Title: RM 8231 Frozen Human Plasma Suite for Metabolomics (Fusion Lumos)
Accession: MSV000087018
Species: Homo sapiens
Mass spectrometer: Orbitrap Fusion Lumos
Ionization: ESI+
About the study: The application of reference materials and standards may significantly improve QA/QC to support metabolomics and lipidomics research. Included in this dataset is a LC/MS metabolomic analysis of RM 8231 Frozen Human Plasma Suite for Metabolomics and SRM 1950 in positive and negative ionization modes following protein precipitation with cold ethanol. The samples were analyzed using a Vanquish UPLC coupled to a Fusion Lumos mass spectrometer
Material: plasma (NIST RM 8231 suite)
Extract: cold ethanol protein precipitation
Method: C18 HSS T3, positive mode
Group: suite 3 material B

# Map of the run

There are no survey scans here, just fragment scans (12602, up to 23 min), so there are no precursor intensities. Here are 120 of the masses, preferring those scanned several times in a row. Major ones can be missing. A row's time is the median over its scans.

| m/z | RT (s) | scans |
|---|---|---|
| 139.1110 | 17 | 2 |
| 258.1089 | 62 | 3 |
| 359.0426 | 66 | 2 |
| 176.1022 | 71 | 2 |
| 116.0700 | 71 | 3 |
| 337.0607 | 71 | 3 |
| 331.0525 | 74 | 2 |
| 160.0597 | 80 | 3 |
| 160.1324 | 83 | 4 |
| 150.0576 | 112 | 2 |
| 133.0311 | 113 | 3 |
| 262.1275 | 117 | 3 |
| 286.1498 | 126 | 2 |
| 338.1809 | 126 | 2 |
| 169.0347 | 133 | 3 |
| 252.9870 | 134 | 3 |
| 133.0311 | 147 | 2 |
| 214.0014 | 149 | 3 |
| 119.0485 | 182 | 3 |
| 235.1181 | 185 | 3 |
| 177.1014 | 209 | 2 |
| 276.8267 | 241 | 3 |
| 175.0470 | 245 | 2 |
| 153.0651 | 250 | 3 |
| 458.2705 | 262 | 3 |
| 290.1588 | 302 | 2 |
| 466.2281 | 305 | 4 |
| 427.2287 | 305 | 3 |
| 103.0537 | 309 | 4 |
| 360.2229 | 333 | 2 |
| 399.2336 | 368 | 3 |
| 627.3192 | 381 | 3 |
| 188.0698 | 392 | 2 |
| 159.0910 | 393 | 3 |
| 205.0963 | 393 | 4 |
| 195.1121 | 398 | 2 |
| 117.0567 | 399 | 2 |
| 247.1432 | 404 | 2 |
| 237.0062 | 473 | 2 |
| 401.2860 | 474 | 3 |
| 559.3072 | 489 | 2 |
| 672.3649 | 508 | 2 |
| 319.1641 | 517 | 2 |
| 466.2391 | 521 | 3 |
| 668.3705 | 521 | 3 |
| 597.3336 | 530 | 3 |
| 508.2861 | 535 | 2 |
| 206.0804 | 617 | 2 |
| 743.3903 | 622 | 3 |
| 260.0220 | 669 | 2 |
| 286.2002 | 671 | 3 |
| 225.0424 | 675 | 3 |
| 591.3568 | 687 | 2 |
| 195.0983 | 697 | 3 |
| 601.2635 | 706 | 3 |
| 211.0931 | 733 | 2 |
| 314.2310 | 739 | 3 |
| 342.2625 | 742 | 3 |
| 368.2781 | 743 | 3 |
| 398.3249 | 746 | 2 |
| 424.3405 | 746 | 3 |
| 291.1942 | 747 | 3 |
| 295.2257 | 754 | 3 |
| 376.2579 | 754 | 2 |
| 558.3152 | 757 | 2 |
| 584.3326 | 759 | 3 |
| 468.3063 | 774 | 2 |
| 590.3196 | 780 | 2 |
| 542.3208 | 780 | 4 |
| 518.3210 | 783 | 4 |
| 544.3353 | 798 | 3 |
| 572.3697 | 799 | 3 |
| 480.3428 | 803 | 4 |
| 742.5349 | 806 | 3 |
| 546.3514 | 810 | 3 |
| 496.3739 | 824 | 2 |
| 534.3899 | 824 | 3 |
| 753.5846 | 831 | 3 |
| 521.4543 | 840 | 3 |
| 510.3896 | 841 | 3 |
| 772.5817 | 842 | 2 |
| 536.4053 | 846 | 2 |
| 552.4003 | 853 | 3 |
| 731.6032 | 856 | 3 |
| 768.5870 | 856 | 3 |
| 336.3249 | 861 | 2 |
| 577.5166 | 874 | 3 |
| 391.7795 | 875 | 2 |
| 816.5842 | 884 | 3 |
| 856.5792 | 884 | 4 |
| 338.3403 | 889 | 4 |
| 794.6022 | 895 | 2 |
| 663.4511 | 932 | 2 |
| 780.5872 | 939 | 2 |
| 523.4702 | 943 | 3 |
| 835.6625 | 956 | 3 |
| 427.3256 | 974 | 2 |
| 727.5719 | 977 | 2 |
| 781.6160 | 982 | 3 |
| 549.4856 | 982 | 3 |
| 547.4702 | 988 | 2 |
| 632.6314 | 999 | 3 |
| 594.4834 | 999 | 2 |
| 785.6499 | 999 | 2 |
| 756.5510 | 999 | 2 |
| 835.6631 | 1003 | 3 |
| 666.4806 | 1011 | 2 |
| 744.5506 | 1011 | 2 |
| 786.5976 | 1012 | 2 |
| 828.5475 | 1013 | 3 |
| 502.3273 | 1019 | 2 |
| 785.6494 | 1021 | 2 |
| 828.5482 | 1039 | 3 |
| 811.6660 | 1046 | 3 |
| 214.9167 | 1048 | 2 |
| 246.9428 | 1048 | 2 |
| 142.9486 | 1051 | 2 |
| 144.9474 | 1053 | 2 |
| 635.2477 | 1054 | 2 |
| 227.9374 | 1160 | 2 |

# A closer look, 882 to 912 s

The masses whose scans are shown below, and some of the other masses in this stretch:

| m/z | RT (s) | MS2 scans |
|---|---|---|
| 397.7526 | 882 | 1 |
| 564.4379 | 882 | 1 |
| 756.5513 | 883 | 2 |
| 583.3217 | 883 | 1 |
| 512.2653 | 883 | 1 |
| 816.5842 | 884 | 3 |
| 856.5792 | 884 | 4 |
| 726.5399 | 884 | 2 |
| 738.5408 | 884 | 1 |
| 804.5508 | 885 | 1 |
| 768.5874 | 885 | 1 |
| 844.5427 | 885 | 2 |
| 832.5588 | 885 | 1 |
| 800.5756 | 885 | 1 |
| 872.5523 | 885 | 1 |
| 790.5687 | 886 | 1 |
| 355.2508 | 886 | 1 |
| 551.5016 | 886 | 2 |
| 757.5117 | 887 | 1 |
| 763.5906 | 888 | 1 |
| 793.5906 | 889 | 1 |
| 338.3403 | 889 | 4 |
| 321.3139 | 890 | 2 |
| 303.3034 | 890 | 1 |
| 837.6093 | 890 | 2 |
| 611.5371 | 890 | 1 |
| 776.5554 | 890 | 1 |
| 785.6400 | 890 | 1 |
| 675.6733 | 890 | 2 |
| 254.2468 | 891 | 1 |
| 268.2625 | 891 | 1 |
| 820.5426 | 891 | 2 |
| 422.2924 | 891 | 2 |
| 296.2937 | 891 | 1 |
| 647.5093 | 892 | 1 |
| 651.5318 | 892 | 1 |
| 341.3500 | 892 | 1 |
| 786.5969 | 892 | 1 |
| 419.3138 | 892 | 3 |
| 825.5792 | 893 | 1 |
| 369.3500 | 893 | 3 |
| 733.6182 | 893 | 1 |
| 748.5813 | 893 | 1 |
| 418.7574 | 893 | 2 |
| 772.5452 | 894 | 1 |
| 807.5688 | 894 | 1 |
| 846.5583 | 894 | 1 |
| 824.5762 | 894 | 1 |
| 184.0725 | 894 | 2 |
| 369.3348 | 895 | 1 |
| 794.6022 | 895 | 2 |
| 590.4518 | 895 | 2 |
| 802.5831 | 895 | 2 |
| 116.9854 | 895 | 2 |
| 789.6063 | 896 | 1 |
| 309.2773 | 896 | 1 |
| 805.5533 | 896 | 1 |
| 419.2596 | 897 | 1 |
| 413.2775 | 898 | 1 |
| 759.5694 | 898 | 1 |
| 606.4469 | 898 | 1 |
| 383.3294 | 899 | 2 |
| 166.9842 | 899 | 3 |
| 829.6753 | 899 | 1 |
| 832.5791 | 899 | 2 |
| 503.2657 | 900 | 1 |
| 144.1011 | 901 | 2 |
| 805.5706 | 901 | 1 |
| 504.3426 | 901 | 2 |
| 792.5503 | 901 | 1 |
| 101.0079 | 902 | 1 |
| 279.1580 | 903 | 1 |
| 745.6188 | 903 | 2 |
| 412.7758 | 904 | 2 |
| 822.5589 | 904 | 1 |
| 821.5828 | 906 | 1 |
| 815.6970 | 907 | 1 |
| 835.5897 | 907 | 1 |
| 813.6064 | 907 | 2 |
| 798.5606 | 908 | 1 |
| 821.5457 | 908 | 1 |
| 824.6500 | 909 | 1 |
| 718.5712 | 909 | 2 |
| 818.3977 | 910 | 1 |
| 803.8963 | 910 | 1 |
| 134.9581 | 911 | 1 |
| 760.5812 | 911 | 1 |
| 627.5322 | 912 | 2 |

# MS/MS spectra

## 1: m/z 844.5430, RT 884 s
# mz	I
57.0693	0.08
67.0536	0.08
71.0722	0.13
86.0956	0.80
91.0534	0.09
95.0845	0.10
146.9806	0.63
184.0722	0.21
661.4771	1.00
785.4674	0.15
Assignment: Probably PC 38:6;O, C46H80NO9P, as [M+Na]+. (p = 0.74).
Fragment ions: 57.0693 C4H9+ | 67.0536 C5H7+ | 86.0956 C5H12N+ | 91.0534 C7H7+ | 95.0845 C7H11+ | 146.9806 C2H5NaO4P+ | 785.4674 C43H71NaO9P+

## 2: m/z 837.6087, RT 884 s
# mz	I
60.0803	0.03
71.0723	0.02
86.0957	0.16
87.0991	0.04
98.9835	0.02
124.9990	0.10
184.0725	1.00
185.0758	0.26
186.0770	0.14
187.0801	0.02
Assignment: Best ion formula, uncertain: C47H86N2O8P+.
Fragment ions: 86.0957 C5H12N+ | 124.9990 C2H6O4P+ | 184.0725 C5H15NO4P+

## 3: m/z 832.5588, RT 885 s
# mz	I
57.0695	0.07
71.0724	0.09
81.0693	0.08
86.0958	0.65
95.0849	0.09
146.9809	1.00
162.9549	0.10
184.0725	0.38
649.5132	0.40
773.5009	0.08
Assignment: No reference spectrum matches. No formula scored well. By mass alone: 95.0849 C7H11+, 86.0958 C5H12N+, 81.0693 C6H9+, 57.0695 C4H9+.

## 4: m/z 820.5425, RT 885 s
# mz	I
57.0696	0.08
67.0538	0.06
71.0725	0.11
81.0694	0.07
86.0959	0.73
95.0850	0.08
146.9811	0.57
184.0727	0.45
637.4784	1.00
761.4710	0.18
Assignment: Ion C44H80NNaO9P+, likely [M+Na]+ of C44H80NO9P; structure open. (p = 0.74).
Fragment ions: 57.0696 C4H9+ | 67.0538 C5H7+ | 81.0694 C6H9+ | 86.0959 C5H12N+ | 95.0850 C7H11+ | 146.9811 C2H5NaO4P+ | 637.4784 C41H65O5+

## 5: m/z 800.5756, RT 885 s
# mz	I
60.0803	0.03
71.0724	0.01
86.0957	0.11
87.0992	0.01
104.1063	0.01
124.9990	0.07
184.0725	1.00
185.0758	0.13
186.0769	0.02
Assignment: Best ion formula, uncertain: C44H83NO9P+. (p = 0.88).
Fragment ions: 86.0957 C5H12N+ | 124.9990 C2H6O4P+ | 184.0725 C5H15NO4P+

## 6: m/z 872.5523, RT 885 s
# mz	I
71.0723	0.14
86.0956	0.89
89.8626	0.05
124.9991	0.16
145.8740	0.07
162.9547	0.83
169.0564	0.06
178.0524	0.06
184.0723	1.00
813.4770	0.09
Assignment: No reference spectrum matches. No formula scored well. By mass alone: 86.0956 C5H12N+.

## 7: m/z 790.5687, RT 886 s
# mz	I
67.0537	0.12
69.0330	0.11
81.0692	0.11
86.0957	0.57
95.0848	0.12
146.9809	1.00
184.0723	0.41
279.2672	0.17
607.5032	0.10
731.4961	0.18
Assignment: Tentatively the lipid PC O-36:4 (C44H82NO7P, [M+Na]+). (p = 0.53).
Fragment ions: 67.0537 C5H7+ | 69.0330 C4H5O+ | 81.0692 C6H9+ | 86.0957 C5H12N+ | 95.0848 C7H11+ | 146.9809 C2H5NaO4P+

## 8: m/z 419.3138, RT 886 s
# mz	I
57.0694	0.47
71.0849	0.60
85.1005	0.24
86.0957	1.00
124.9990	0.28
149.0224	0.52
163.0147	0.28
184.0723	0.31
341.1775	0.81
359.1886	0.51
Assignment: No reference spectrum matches. No formula scored well. By mass alone: 86.0957 C5H12N+, 85.1005 C6H13+, 71.0849 C5H11+, 57.0694 C4H9+.

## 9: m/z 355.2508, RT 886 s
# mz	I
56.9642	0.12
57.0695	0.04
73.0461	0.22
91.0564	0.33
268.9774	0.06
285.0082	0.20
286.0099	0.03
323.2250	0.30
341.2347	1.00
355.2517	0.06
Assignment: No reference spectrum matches. Candidate ion formulas, none certain: C18H35N4OS+ 0.32.

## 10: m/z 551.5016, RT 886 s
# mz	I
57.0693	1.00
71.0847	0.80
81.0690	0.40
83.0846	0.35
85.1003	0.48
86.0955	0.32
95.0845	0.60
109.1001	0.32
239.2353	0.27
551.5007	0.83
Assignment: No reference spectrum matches. No formula scored well. By mass alone: 109.1001 C8H13+, 95.0845 C7H11+, 86.0955 C5H12N+, 85.1003 C6H13+, 83.0846 C6H11+, 81.0690 C6H9+, 71.0847 C5H11+, 57.0693 C4H9+.

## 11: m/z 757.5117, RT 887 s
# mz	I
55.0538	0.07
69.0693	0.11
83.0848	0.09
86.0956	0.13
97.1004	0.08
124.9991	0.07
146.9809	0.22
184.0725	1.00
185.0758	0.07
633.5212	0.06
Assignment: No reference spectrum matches. No formula scored well. By mass alone: 97.1004 C7H13+, 86.0956 C5H12N+, 83.0848 C6H11+, 69.0693 C5H9+, 55.0538 C4H7+.

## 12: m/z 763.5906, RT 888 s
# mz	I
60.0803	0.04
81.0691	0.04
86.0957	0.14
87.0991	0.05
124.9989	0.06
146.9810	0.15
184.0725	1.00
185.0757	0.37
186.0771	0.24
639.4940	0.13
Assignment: Best ion formula, uncertain: C41H84N2O8P+. (p = 0.68).
Fragment ions: 81.0691 C6H9+ | 86.0957 C5H12N+ | 124.9989 C2H6O4P+ | 184.0725 C5H15NO4P+

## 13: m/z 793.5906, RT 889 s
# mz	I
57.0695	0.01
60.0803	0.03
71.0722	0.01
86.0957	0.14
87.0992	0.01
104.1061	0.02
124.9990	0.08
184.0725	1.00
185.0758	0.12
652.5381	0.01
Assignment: Probably PC O-38:6, C46H82NO7P, as [M+H]+. The selected precursor is its M+1 isotope peak. (p = 0.77)

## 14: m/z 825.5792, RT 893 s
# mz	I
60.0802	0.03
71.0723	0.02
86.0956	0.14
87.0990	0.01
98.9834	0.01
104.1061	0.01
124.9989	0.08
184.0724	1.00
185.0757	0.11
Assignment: Probably PC 38:5;O, C46H82NO9P, as [M+H]+. The selected precursor is its M+1 isotope peak. (p = 0.88)

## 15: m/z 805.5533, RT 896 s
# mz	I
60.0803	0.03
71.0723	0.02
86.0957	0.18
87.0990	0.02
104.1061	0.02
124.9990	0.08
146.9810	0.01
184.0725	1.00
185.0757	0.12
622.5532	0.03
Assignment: [M+H]+ of PC 38:7, C46H78NO8P. The selected precursor is its M+1 isotope peak. (p = 0.92)

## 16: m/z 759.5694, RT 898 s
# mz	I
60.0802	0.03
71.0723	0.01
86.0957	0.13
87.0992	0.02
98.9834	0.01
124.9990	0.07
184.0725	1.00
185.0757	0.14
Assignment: Tentatively the lipid PC 34:2 (C42H80NO8P, [M+H]+). The selected precursor is its M+1 isotope peak. (p = 0.50)

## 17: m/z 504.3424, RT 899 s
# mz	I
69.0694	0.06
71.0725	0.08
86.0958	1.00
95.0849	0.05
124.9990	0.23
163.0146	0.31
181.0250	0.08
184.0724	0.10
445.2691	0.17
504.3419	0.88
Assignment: Best ion formula, uncertain: C26H51NO6P+. (p = 0.84).
Fragment ions: 69.0694 C5H9+ | 86.0958 C5H12N+ | 95.0849 C7H11+ | 124.9990 C2H6O4P+ | 163.0146 C5H8O4P+ | 181.0250 C5H10O5P+ | 184.0724 C5H15NO4P+ | 445.2691 C23H42O6P+ | 504.3419 C26H51NO6P+ precursor

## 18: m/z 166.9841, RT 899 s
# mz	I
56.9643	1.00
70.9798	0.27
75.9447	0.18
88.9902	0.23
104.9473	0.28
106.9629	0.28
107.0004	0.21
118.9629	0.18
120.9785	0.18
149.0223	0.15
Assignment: Reads as inorganic or metal-containing ion. (p = 0.80)

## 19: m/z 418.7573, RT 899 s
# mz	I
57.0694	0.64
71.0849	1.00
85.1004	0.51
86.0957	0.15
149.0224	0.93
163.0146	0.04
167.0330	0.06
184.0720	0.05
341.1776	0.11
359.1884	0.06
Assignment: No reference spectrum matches. No formula scored well. By mass alone: 86.0957 C5H12N+, 85.1004 C6H13+, 71.0849 C5H11+, 57.0694 C4H9+.

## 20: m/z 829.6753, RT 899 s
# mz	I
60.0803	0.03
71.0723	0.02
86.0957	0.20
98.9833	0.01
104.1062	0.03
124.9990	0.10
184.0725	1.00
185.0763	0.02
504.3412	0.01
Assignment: Best ion formula, uncertain: C47H94N2O7P+. (p = 0.64).
Fragment ions: 86.0957 C5H12N+ | 124.9990 C2H6O4P+ | 184.0725 C5H15NO4P+

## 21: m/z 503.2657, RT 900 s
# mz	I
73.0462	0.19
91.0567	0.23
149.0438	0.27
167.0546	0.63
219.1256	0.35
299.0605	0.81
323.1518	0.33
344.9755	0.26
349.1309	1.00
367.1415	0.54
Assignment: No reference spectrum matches. No formula scored well.

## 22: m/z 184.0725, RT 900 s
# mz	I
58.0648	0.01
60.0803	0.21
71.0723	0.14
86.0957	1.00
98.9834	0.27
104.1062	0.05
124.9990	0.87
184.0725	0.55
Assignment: Ion formula C5H15NO4P+; adduct and structure open. May be an in-source fragment. (p = 1.00).
Fragment ions: 60.0803 C3H10N+ | 86.0957 C5H12N+ | 98.9834 H4O4P+ | 104.1062 C5H14NO+ | 124.9990 C2H6O4P+ | 184.0725 C5H15NO4P+ precursor

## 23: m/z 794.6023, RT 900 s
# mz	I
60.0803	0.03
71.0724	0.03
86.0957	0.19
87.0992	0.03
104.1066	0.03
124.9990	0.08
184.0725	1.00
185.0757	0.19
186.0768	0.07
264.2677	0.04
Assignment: ether phosphatidylcholine; PC O-38:5; C46H84NO7P; [M+H]+. Only the total of carbons and double bonds is known.
Fragment ions: 86.0957 C5H12N+ | 124.9990 C2H6O4P+ | 184.0725 C5H15NO4P+

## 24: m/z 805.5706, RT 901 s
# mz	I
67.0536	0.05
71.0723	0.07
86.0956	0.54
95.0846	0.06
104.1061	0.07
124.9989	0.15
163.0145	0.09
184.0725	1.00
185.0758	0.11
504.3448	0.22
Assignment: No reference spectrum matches. No formula scored well. By mass alone: 104.1061 C5H14NO+, 95.0846 C7H11+, 86.0956 C5H12N+, 67.0536 C5H7+.

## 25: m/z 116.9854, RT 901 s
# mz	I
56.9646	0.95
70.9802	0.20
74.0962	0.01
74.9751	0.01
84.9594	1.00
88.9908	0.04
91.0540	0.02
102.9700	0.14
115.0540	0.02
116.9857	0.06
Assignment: Reads as inorganic or metal-containing ion. (p = 0.80)

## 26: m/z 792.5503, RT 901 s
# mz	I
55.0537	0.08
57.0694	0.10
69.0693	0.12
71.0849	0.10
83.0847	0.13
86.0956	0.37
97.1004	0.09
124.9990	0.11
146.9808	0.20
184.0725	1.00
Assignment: Best ion formula, uncertain: C43H80NNaO8P+. (p = 0.66).
Fragment ions: 55.0537 C4H7+ | 57.0694 C4H9+ | 69.0693 C5H9+ | 71.0849 C5H11+ | 83.0847 C6H11+ | 86.0956 C5H12N+ | 97.1004 C7H13+ | 146.9808 C2H5NaO4P+

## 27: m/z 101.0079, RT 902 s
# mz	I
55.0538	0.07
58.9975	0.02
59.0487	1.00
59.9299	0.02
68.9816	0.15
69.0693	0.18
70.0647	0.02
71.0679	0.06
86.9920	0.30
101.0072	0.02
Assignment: Likely magnesium adduct ion: MgC2H5O3+. This scan alone may not settle the call. (p = 0.95)

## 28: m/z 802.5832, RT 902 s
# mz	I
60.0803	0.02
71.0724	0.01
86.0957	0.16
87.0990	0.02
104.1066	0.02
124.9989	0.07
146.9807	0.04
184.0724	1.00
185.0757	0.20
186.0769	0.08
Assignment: Best ion formula, uncertain: C44H83NO9P+. The selected precursor is its M+2 isotope peak. (p = 0.69)

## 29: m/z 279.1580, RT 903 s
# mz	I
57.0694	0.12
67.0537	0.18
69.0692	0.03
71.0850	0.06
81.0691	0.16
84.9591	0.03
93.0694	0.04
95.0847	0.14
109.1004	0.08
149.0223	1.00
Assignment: Ion C16H23O4+, likely [M+H]+ of C16H22O4; structure open. (p = 0.96). Class: Benzene and substituted derivatives.
Fragment ions: 57.0694 C4H9+ | 67.0537 C5H7+ | 71.0850 C5H11+ | 81.0691 C6H9+ | 95.0847 C7H11+ | 109.1004 C8H13+ | 149.0223 C8H5O3+

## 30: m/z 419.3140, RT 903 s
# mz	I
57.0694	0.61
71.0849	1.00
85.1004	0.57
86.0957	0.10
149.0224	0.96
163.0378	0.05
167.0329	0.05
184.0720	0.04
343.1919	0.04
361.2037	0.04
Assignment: Formula only (level 4): C26H42O4, [M+H]+.
Fragment ions: 57.0694 C4H9+ | 71.0849 C5H11+ | 85.1004 C6H13+ | 149.0224 C8H5O3+ | 163.0378 C9H7O3+ | 167.0329 C8H7O4+

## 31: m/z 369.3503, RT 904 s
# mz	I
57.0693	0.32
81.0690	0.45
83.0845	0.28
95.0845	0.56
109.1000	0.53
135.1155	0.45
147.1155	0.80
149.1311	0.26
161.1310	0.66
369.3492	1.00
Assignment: Ion formula C27H45+; adduct and structure open. (p = 1.00). Class: Steroids and steroid derivatives.
Fragment ions: 57.0693 C4H9+ | 81.0690 C6H9+ | 83.0845 C6H11+ | 95.0845 C7H11+ | 109.1000 C8H13+ | 135.1155 C10H15+ | 147.1155 C11H15+ | 149.1311 C11H17+ | 161.1310 C12H17+ | 369.3492 C27H45+ precursor

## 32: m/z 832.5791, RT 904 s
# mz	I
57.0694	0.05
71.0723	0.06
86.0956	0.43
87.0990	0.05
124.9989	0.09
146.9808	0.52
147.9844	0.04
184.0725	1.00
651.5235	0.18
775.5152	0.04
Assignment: Best ion formula, uncertain: C46H84NNaO8P+. (p = 0.81).
Fragment ions: 57.0694 C4H9+ | 86.0956 C5H12N+ | 146.9808 C2H5NaO4P+

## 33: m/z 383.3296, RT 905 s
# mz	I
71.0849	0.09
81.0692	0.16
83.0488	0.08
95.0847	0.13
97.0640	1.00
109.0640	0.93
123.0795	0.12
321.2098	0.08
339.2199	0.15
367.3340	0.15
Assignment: Ion formula C27H43O+; adduct and structure open. (p = 1.00). Class: Steroids and steroid derivatives.
Fragment ions: 71.0849 C5H11+ | 81.0692 C6H9+ | 83.0488 C5H7O+ | 95.0847 C7H11+ | 97.0640 C6H9O+ | 109.0640 C7H9O+ | 123.0795 C8H11O+

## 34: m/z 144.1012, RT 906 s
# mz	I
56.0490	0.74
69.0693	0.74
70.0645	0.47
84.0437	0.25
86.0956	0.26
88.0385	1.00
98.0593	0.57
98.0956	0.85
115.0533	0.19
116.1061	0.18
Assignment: Ion formula C7H14NO2+; adduct and structure open. (p = 0.99).
Fragment ions: 56.0490 C3H6N+ | 69.0693 C5H9+ | 70.0645 C4H8N+ | 84.0437 C4H6NO+ | 86.0956 C5H12N+ | 88.0385 C3H6NO2+ | 98.0593 C5H8NO+ | 98.0956 C6H12N+ | 116.1061 C6H14NO+

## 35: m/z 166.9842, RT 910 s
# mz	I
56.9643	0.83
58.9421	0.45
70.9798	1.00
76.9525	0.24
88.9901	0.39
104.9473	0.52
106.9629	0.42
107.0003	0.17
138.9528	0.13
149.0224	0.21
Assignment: Reads as inorganic or metal-containing ion. (p = 0.80)

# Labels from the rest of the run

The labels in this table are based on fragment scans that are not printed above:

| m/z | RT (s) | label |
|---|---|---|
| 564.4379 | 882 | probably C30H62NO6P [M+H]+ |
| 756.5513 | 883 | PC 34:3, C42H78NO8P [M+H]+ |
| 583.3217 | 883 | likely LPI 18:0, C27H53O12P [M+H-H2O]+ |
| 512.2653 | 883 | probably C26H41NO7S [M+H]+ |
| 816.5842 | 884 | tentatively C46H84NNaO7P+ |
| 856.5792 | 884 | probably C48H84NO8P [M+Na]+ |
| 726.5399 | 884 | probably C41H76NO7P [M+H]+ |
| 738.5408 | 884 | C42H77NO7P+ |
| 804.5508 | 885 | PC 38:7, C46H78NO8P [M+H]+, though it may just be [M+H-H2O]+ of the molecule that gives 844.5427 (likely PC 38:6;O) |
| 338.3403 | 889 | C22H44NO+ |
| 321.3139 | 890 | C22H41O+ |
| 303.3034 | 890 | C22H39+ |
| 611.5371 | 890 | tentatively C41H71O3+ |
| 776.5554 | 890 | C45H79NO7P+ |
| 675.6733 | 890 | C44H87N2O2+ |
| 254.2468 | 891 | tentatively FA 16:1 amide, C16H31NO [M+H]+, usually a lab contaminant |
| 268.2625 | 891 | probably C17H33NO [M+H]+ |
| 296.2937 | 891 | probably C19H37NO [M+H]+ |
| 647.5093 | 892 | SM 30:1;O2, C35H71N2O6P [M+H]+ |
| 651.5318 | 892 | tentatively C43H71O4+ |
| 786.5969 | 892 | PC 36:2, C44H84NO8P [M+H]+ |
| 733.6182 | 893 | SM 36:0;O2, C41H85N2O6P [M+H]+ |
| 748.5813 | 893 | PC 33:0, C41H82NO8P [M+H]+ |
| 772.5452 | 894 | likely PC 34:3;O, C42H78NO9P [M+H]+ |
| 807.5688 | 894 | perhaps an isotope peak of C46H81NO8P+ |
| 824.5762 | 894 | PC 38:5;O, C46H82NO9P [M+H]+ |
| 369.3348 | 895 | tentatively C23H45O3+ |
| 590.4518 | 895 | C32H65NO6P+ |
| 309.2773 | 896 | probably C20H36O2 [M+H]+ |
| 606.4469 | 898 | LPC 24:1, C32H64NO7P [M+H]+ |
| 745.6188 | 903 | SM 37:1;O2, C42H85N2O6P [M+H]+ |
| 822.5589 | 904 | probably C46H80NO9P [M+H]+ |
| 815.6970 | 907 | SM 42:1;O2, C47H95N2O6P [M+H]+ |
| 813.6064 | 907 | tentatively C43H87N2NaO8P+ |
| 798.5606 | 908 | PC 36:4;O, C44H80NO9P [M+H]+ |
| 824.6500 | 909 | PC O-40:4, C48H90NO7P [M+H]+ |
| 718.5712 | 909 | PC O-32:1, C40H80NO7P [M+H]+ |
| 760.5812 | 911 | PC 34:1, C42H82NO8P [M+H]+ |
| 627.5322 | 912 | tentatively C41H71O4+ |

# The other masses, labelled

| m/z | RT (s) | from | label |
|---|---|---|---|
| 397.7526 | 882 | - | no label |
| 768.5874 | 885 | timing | probably [M+H]+ of the molecule that gives 790.5687 (tentatively PC O-36:4) |
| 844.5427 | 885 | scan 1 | likely PC 38:6;O, C46H80NO9P [M+Na]+ |
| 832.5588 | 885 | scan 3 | no label |
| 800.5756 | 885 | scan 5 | tentatively C44H83NO9P+ |
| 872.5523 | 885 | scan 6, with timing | probably [M+K]+ of the molecule that gives 856.5792 (C48H84NO8P) |
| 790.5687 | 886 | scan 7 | tentatively PC O-36:4, C44H82NO7P [M+Na]+ |
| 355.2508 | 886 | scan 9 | no label |
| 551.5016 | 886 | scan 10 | no label |
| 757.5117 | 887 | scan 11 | no label |
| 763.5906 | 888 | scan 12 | tentatively C41H84N2O8P+ |
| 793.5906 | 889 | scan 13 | perhaps an isotope peak of C46H83NO7P+ |
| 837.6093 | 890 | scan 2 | tentatively C47H86N2O8P+ |
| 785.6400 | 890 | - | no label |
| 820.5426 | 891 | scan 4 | probably C44H80NO9P [M+Na]+ |
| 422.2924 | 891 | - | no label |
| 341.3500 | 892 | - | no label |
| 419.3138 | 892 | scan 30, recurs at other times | probably C26H42O4 [M+H]+ (perhaps background, or a peak's tail) |
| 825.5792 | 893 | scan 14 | perhaps an isotope peak of C46H83NO9P+ |
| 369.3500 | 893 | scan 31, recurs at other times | C27H45+ (perhaps background, or a peak's tail) |
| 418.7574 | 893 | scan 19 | no label |
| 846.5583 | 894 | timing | probably [M+Na]+ of the molecule that gives 824.5762 (PC 38:5;O) |
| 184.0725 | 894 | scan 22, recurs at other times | C5H15NO4P+ (perhaps background, or a peak's tail) |
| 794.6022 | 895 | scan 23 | PC O-38:5, C46H84NO7P [M+H]+ |
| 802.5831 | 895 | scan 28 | perhaps an isotope peak of C44H83NO9P+ |
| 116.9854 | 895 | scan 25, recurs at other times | probably an inorganic or metal-containing ion (perhaps background, or a peak's tail) |
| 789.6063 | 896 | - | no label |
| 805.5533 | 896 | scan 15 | perhaps an isotope peak of C46H79NO8P+ |
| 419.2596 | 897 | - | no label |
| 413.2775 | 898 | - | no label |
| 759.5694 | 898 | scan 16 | perhaps an isotope peak of C42H81NO8P+ |
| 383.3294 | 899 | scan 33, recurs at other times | C27H43O+ (perhaps background, or a peak's tail) |
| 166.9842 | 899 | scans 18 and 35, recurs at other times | probably an inorganic or metal-containing ion (perhaps background, or a peak's tail) |
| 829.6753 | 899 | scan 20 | tentatively C47H94N2O7P+ |
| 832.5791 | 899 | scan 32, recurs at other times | tentatively C46H84NNaO8P+ (perhaps background, or a peak's tail) |
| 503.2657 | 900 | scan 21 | no label |
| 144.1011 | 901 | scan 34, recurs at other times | C7H14NO2+ (perhaps background, or a peak's tail) |
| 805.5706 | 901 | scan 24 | no label |
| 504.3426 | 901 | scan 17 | tentatively C26H51NO6P+ |
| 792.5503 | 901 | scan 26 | tentatively C43H80NNaO8P+ |
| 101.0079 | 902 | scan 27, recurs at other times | probably a magnesium adduct ion (perhaps background, or a peak's tail) |
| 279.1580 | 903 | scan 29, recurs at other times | probably C16H22O4 [M+H]+ (perhaps background, or a peak's tail) |
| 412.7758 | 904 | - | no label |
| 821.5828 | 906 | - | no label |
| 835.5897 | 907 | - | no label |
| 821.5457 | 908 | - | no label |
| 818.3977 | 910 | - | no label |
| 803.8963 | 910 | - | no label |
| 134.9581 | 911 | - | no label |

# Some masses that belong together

- At 884 s, 2 masses probably come from one molecule, C48H84NO8P: 856.5792 [M+Na]+ and 872.5523 [M+K]+.
- At 886 s, 2 masses probably come from one molecule, tentatively PC O-36:4 (C44H82NO7P): 790.5687 [M+Na]+ and 768.5874 [M+H]+.
- At 894 s, 2 masses probably come from one molecule, PC 38:5;O (C46H82NO9P): 824.5762 [M+H]+ and 846.5583 [M+Na]+.